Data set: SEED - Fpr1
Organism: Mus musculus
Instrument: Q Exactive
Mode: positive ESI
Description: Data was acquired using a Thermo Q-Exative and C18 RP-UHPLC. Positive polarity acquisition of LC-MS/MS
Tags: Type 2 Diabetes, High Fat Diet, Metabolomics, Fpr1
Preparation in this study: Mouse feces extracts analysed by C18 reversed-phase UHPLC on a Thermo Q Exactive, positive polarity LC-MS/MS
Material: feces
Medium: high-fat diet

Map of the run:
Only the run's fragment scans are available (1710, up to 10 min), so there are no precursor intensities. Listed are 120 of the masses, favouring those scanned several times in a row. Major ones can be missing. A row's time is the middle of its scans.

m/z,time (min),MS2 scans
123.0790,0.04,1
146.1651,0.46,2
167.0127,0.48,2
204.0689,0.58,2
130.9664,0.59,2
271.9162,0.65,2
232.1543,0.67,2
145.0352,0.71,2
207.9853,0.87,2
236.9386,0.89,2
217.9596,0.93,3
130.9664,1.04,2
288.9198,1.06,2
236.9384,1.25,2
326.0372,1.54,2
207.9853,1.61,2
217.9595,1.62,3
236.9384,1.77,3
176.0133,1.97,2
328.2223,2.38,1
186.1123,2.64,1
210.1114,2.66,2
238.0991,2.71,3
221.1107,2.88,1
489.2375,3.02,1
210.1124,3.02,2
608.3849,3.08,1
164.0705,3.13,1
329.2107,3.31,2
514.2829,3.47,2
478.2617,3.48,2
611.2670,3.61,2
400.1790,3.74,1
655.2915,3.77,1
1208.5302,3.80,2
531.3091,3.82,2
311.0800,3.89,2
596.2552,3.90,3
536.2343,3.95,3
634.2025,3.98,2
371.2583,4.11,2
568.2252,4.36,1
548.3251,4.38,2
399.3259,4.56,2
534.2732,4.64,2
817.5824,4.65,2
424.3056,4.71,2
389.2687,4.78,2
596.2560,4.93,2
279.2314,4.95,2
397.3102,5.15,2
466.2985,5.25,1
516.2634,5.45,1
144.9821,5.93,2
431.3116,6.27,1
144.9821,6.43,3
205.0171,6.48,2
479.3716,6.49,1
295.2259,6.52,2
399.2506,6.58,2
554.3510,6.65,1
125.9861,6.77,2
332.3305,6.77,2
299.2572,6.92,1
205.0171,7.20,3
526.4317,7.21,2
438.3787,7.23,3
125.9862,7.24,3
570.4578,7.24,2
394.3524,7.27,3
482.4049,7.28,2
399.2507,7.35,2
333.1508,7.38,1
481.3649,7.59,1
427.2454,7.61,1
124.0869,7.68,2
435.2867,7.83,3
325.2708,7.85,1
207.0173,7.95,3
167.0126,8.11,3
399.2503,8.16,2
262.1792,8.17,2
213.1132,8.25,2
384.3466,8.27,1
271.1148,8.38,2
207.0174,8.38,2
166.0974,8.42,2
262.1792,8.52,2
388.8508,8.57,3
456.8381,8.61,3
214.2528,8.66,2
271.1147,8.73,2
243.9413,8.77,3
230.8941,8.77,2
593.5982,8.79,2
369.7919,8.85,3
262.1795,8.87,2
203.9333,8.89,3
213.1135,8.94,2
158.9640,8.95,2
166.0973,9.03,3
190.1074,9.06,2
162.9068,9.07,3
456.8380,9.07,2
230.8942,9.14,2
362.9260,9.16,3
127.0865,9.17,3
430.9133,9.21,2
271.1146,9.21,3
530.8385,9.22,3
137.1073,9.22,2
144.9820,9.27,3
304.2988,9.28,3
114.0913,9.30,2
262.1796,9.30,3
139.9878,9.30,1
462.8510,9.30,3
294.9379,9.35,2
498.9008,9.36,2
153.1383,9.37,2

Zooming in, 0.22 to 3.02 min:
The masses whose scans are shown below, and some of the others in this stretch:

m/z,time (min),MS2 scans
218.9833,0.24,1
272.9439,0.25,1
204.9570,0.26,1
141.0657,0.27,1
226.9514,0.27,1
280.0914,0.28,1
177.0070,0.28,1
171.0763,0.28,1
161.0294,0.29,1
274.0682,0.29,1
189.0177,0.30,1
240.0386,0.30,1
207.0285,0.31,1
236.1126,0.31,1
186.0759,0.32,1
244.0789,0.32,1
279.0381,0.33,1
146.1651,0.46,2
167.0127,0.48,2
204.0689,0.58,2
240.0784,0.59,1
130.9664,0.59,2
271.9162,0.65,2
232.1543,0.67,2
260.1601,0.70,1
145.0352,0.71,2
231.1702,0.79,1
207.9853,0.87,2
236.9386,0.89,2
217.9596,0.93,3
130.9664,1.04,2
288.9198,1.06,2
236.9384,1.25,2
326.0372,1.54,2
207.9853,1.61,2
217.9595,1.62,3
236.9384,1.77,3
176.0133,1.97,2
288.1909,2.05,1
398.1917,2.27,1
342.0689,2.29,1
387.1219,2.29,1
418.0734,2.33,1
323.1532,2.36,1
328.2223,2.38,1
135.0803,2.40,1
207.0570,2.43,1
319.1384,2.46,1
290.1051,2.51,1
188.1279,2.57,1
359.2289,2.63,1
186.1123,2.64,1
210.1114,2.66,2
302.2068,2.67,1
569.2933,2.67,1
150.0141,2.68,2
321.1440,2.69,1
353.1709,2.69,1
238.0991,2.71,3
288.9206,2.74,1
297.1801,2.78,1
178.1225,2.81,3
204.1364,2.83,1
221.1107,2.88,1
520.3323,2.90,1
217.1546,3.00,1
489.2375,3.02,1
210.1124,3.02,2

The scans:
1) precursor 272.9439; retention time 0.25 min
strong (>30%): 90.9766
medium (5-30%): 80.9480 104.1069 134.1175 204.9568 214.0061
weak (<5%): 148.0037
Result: Reads as inorganic or metal-containing ion. This scan alone may not settle the call.

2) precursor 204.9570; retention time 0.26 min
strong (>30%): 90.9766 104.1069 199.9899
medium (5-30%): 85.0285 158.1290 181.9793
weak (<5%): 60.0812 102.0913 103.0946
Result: Not annotated.

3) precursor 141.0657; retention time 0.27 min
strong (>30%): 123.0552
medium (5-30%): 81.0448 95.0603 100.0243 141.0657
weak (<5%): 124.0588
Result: [M+H]+ of C6H8N2O2; best candidate, uncertain: imidazole propionate, O=C(O)CCc1c[nH]cn1.
Annotated peaks:
  81.0448 C4H5N2+ (C2H4O2 lost)
  95.0603 C5H7N2+ (CH2O2 lost)
  123.0552 C6H7N2O+ (H2O lost)
  141.0657 precursor
Possible structures for C6H8N2O2 [M+H]+ (probability):
  imidazole propionate, O=C(O)CCc1c[nH]cn1 (0.53)
  2-(1,2-dihydropyrazin-2-yl)acetic acid, O=C(O)CC1C=NC=CN1 (0.05)
  something else (0.42)

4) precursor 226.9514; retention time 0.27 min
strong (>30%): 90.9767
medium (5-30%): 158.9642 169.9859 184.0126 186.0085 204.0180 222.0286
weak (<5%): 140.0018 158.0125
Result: Reads as salt cluster ion.

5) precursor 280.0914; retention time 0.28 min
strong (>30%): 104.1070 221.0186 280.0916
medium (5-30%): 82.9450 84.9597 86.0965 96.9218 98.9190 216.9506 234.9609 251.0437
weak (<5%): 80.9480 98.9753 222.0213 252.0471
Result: [M+Na]+ of C8H20NO6P, probably Glycero-3-phosphocholine, C[N+](C)(C)CCOP(=O)([O-])OCC(O)CO. This scan alone may not settle the call.
Annotated peaks:
  86.0965 C5H12N+
  104.1070 C5H14NO+ choline
  221.0186 C5H11NaO6P+ (C3H9N lost)
  280.0916 precursor
Possible structures for C8H20NO6P [M+Na]+ (probability):
  Glycero-3-phosphocholine, C[N+](C)(C)CCOP(=O)([O-])OCC(O)CO (0.76)
  something else (0.24)

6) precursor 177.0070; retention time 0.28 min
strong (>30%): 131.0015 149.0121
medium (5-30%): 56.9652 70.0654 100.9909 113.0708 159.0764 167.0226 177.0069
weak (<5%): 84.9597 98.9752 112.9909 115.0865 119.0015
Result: Reads as calcium adduct ion (CaC4H9O5+).

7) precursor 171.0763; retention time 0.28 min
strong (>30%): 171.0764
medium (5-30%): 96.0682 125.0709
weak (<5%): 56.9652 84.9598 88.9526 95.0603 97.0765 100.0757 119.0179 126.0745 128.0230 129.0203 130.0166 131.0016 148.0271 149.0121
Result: [M+H]+ of C7H10N2O3; best candidate, uncertain: 1-methyl-5-imidazolelactic acid, Cn1cncc1CC(O)C(=O)O. Likely class: Azoles.
Annotated peaks:
  97.0765 C5H9N2+ (C2H2O3 lost)
  100.0757 C5H10NO+ (C2HNO2 lost)
  125.0709 C6H9N2O+ (CH2O2 lost)
  171.0764 precursor
Possible structures for C7H10N2O3 [M+H]+ (probability):
  1-methyl-5-imidazolelactic acid, Cn1cncc1CC(O)C(=O)O (0.63)
  something else (0.37)

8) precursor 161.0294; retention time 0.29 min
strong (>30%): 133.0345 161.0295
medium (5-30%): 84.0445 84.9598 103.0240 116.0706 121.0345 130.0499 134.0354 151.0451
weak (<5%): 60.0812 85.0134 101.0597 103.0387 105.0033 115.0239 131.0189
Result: Reads as magnesium adduct ion (MgC4H9O5+). This scan alone may not settle the call.

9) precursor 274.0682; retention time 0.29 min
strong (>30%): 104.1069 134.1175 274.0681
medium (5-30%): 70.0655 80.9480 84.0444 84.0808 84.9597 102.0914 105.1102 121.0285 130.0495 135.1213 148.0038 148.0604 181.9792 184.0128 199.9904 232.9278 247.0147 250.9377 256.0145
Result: Ion formula probably C9H17KNO6+. This ion alone may not settle the call.
Annotated peaks:
  70.0655 C4H8N+
  84.0444 C4H6NO+
  84.0808 C5H10N+
  102.0914 C5H12NO+
  104.1069 C5H14NO+
  121.0285 C7H5O2+
  130.0495 C5H8NO3+
  134.1175 C6H16NO2+
  148.0604 C5H10NO4+
  274.0681 precursor

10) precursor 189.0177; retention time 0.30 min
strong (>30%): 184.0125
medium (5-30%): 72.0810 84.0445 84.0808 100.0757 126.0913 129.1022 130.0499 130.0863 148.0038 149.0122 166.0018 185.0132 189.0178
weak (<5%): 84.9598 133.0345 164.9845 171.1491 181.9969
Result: Fragments with one fitting formula: 84.0445 C4H6NO+.

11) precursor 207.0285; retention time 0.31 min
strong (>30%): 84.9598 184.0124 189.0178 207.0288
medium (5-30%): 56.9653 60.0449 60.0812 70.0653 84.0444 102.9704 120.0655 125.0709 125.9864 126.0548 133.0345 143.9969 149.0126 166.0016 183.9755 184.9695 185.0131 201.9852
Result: Reads as calcium adduct ion (CaC4H11N2O5+).

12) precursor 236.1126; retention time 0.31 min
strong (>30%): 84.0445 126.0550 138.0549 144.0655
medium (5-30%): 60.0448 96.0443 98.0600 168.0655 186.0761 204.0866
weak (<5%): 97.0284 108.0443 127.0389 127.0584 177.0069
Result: Likely Methyl 2-acetamido-2-deoxy-glucopyranoside, COC1OC(CO)C(O)C(O)C1NC(C)=O or a close isomer (C9H17NO6, [M+H]+).
Annotated peaks:
  60.0448 C2H6NO+
  84.0445 C4H6NO+
  96.0443 C5H6NO+
  97.0284 C5H5O2+
  98.0600 C5H8NO+
  126.0550 C6H8NO2+
  138.0549 C7H8NO2+
  144.0655 C6H10NO3+ (C3H8O3 lost)
  168.0655 C8H10NO3+
  186.0761 C8H12NO4+
  204.0866 C8H14NO5+ (CH4O lost)
Possible structures for C9H17NO6 [M+H]+ (probability):
  Methyl 2-acetamido-2-deoxy-glucopyranoside, COC1OC(CO)C(O)C(O)C1NC(C)=O (0.30)
  COC1OC(CO)C(O)C(NC(C)=O)C1O (0.04)
  COC1OC(C(O)CO)C(O)C1NC(C)=O (0.03)
  something else (0.63)

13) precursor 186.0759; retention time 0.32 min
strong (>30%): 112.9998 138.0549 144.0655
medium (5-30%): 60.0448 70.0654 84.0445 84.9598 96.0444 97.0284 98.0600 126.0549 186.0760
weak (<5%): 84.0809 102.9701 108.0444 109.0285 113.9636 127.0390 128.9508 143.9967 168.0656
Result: The ion is C8H12NO4+. Possibly formed in the source.
Annotated peaks:
  60.0448 C2H6NO+
  70.0654 C4H8N+
  84.0445 C4H6NO+
  84.0809 C5H10N+
  96.0444 C5H6NO+ (C3H6O3 lost)
  97.0284 C5H5O2+ (C3H7NO2 lost)
  98.0600 C5H8NO+ (C3H4O3 lost)
  109.0285 C6H5O2+ (C2H7NO2 lost)
  126.0549 C6H8NO2+ (C2H4O2 lost)
  127.0390 C6H7O3+ (C2H5NO lost)
  138.0549 C7H8NO2+ (CH4O2 lost)
  144.0655 C6H10NO3+ (C2H2O lost)
  168.0656 C8H10NO3+ (H2O lost)
  186.0760 precursor

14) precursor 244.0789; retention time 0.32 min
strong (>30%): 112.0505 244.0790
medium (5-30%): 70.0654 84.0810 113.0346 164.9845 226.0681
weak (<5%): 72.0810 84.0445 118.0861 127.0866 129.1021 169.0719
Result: The ion is C8H15NNaO6+. This scan alone may not settle the call.

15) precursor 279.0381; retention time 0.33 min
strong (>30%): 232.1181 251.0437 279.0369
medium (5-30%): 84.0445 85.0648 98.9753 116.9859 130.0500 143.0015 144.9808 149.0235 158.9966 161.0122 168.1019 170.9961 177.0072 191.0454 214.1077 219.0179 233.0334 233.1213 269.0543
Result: Reads as metal adduct ion.

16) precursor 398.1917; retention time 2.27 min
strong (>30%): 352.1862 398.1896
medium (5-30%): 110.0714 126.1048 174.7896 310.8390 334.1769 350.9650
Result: Precursor loses CH2O2 to 352.1862, CH2O2 + H2O to 334.1769. Ranked ion formulas (unconfirmed): C18H28N3O7+, score 0.72. If right, neutral C18H27N3O7, [M+H]+. If C18H28N3O7+: fragment formulas: 352.1862 C17H26N3O5+, 334.1769 C17H24N3O4+, 110.0714 C5H8N3+.

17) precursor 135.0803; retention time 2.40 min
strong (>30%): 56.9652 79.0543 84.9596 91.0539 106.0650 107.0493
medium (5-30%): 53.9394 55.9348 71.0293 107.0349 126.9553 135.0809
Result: Ion formula probably C9H11O+. Possibly formed in the source.

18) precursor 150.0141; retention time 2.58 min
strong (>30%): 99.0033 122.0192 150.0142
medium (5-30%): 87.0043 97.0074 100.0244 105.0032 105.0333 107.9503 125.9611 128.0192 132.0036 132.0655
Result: Precursor loses H2O to 132.0036, CO to 122.0192.

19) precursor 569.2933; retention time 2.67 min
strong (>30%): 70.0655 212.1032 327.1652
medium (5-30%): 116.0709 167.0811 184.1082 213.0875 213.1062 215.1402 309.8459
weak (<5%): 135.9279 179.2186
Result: Fragments with one fitting formula: 167.0811 C8H11N2O2+, 116.0709 C5H10NO2+, 70.0655 C4H8N+. Possible markers: 70.0655 (proline immonium).

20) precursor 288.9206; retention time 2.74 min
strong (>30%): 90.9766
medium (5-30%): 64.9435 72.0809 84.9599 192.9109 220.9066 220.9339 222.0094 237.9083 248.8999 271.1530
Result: Reads as inorganic or metal-containing ion.

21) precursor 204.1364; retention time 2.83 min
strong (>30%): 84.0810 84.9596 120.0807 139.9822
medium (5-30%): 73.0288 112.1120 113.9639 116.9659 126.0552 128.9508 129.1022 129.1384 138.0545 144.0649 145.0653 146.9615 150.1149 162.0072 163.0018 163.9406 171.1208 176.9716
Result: Fragments with one fitting formula: 120.0807 C8H10N+, 112.1120 C7H14N+, 84.0810 C5H10N+, 73.0288 C3H5O2+. Possible markers: 120.0807 (phenylalanine immonium), 84.0810 (lysine or pipecolate immonium).

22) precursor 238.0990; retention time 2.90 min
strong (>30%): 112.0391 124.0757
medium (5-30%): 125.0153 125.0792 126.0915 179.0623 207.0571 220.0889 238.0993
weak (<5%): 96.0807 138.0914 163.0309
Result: [M+H]+ of C13H16ClNO, probably Ketamine, CNC1(c2ccccc2Cl)CCCCC1=O. Likely class: Benzene and substituted derivatives. This scan alone may not settle the call.
Annotated peaks:
  96.0807 C6H10N+
  124.0757 C7H10NO+
  125.0153 C7H6Cl+ chlorobenzyl
  126.0915 C7H12NO+
  138.0914 C8H12NO+
  179.0623 C11H12Cl+ (C2H5NO lost)
  207.0571 C12H12ClO+ (CH5N lost)
  220.0889 C13H15ClN+ (H2O lost)
  238.0993 precursor
Possible structures for C13H16ClNO [M+H]+ (probability):
  Ketamine, CNC1(c2ccccc2Cl)CCCCC1=O (0.84)
  something else (0.16)

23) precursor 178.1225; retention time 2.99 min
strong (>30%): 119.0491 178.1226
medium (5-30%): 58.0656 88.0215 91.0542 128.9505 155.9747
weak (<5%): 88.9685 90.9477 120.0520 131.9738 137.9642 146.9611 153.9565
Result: The ion is C11H16NO+.
Annotated peaks:
  58.0656 C3H8N+
  91.0542 C7H7+ (C4H9NO lost)
  119.0491 C8H7O+ (C3H9N lost)
  178.1226 precursor
Possible structures for C11H16NO [M]+ (probability):
  (2-formylphenyl)methyl-trimethylazanium, C[N+](C)(C)Cc1ccccc1C=O (0.28)
  trimethyl(phenacyl)azanium, C[N+](C)(C)CC(=O)c1ccccc1 (0.17)
  (3-formylphenyl)methyl-trimethylazanium, C[N+](C)(C)Cc1cccc(C=O)c1 (0.11)
  (4-formylphenyl)methyl-trimethylazanium, C[N+](C)(C)Cc1ccc(C=O)cc1 (0.07)
  something else (0.37)

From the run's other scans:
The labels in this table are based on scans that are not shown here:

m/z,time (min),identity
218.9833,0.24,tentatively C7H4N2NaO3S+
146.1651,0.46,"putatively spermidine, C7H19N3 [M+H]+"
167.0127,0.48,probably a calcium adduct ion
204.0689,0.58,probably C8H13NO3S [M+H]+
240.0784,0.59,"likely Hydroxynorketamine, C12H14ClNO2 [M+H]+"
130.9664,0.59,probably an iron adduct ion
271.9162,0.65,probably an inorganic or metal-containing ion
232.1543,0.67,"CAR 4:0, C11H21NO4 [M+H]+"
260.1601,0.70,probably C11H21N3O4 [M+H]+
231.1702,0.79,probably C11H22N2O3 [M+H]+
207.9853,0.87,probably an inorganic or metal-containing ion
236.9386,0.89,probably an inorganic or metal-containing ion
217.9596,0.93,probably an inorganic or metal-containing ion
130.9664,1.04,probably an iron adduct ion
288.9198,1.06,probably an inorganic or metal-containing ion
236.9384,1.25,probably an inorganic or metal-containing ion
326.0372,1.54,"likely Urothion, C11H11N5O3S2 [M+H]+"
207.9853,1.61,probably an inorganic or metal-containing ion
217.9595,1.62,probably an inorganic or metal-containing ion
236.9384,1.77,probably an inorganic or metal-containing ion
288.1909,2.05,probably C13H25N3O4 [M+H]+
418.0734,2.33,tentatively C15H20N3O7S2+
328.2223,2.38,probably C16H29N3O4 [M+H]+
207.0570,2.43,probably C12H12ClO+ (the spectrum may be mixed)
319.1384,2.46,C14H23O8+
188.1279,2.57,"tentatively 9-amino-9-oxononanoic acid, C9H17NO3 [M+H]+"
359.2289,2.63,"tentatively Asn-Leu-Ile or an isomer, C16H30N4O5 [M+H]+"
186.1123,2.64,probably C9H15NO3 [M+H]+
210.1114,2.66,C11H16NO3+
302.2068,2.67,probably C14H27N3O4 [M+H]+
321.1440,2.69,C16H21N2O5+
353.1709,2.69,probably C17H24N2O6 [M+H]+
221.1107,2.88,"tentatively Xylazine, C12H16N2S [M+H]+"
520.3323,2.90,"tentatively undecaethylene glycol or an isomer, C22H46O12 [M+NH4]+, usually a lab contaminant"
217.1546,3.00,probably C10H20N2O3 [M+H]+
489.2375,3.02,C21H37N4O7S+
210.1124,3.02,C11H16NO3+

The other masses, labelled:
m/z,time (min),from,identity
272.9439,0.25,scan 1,probably an inorganic or metal-containing ion
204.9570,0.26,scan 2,not assigned
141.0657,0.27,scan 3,"tentatively imidazole propionate, C6H8N2O2 [M+H]+"
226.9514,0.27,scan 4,probably a salt cluster ion
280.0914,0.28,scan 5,"likely Glycero-3-phosphocholine, C8H20NO6P [M+Na]+"
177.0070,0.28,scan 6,probably a calcium adduct ion
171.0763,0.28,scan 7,"tentatively 1-methyl-5-imidazolelactic acid, C7H10N2O3 [M+H]+"
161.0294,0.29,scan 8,probably a magnesium adduct ion
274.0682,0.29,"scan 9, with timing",probably [M+K]+ of the molecule that gives 236.1126 (likely Methyl 2-acetamido-2-deoxy-glucopyranoside or an isomer)
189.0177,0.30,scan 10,not assigned
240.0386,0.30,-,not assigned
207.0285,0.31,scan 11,probably a calcium adduct ion
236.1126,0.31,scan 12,"likely Methyl 2-acetamido-2-deoxy-glucopyranoside or an isomer, C9H17NO6 [M+H]+"
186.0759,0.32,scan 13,C8H12NO4+
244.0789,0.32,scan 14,probably C8H15NNaO6+
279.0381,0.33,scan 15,probably a metal adduct ion
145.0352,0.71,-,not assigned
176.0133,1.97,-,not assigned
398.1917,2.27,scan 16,not assigned
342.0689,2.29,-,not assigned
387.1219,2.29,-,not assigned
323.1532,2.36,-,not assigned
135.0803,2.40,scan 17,tentatively C9H11O+
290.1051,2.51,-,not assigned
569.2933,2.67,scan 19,not assigned
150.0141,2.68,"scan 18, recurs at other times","not assigned (perhaps background, or a peak's tail)"
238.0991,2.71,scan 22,"likely Ketamine, C13H16ClNO [M+H]+"
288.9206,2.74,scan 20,probably an inorganic or metal-containing ion
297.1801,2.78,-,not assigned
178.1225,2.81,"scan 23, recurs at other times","C11H16NO+ (perhaps background, or a peak's tail)"
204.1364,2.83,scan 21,not assigned

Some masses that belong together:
- At 0.31 min, 2 masses probably come from one molecule, likely Methyl 2-acetamido-2-deoxy-glucopyranoside or an isomer (C9H17NO6): 236.1126 [M+H]+ and 274.0682 [M+K]+.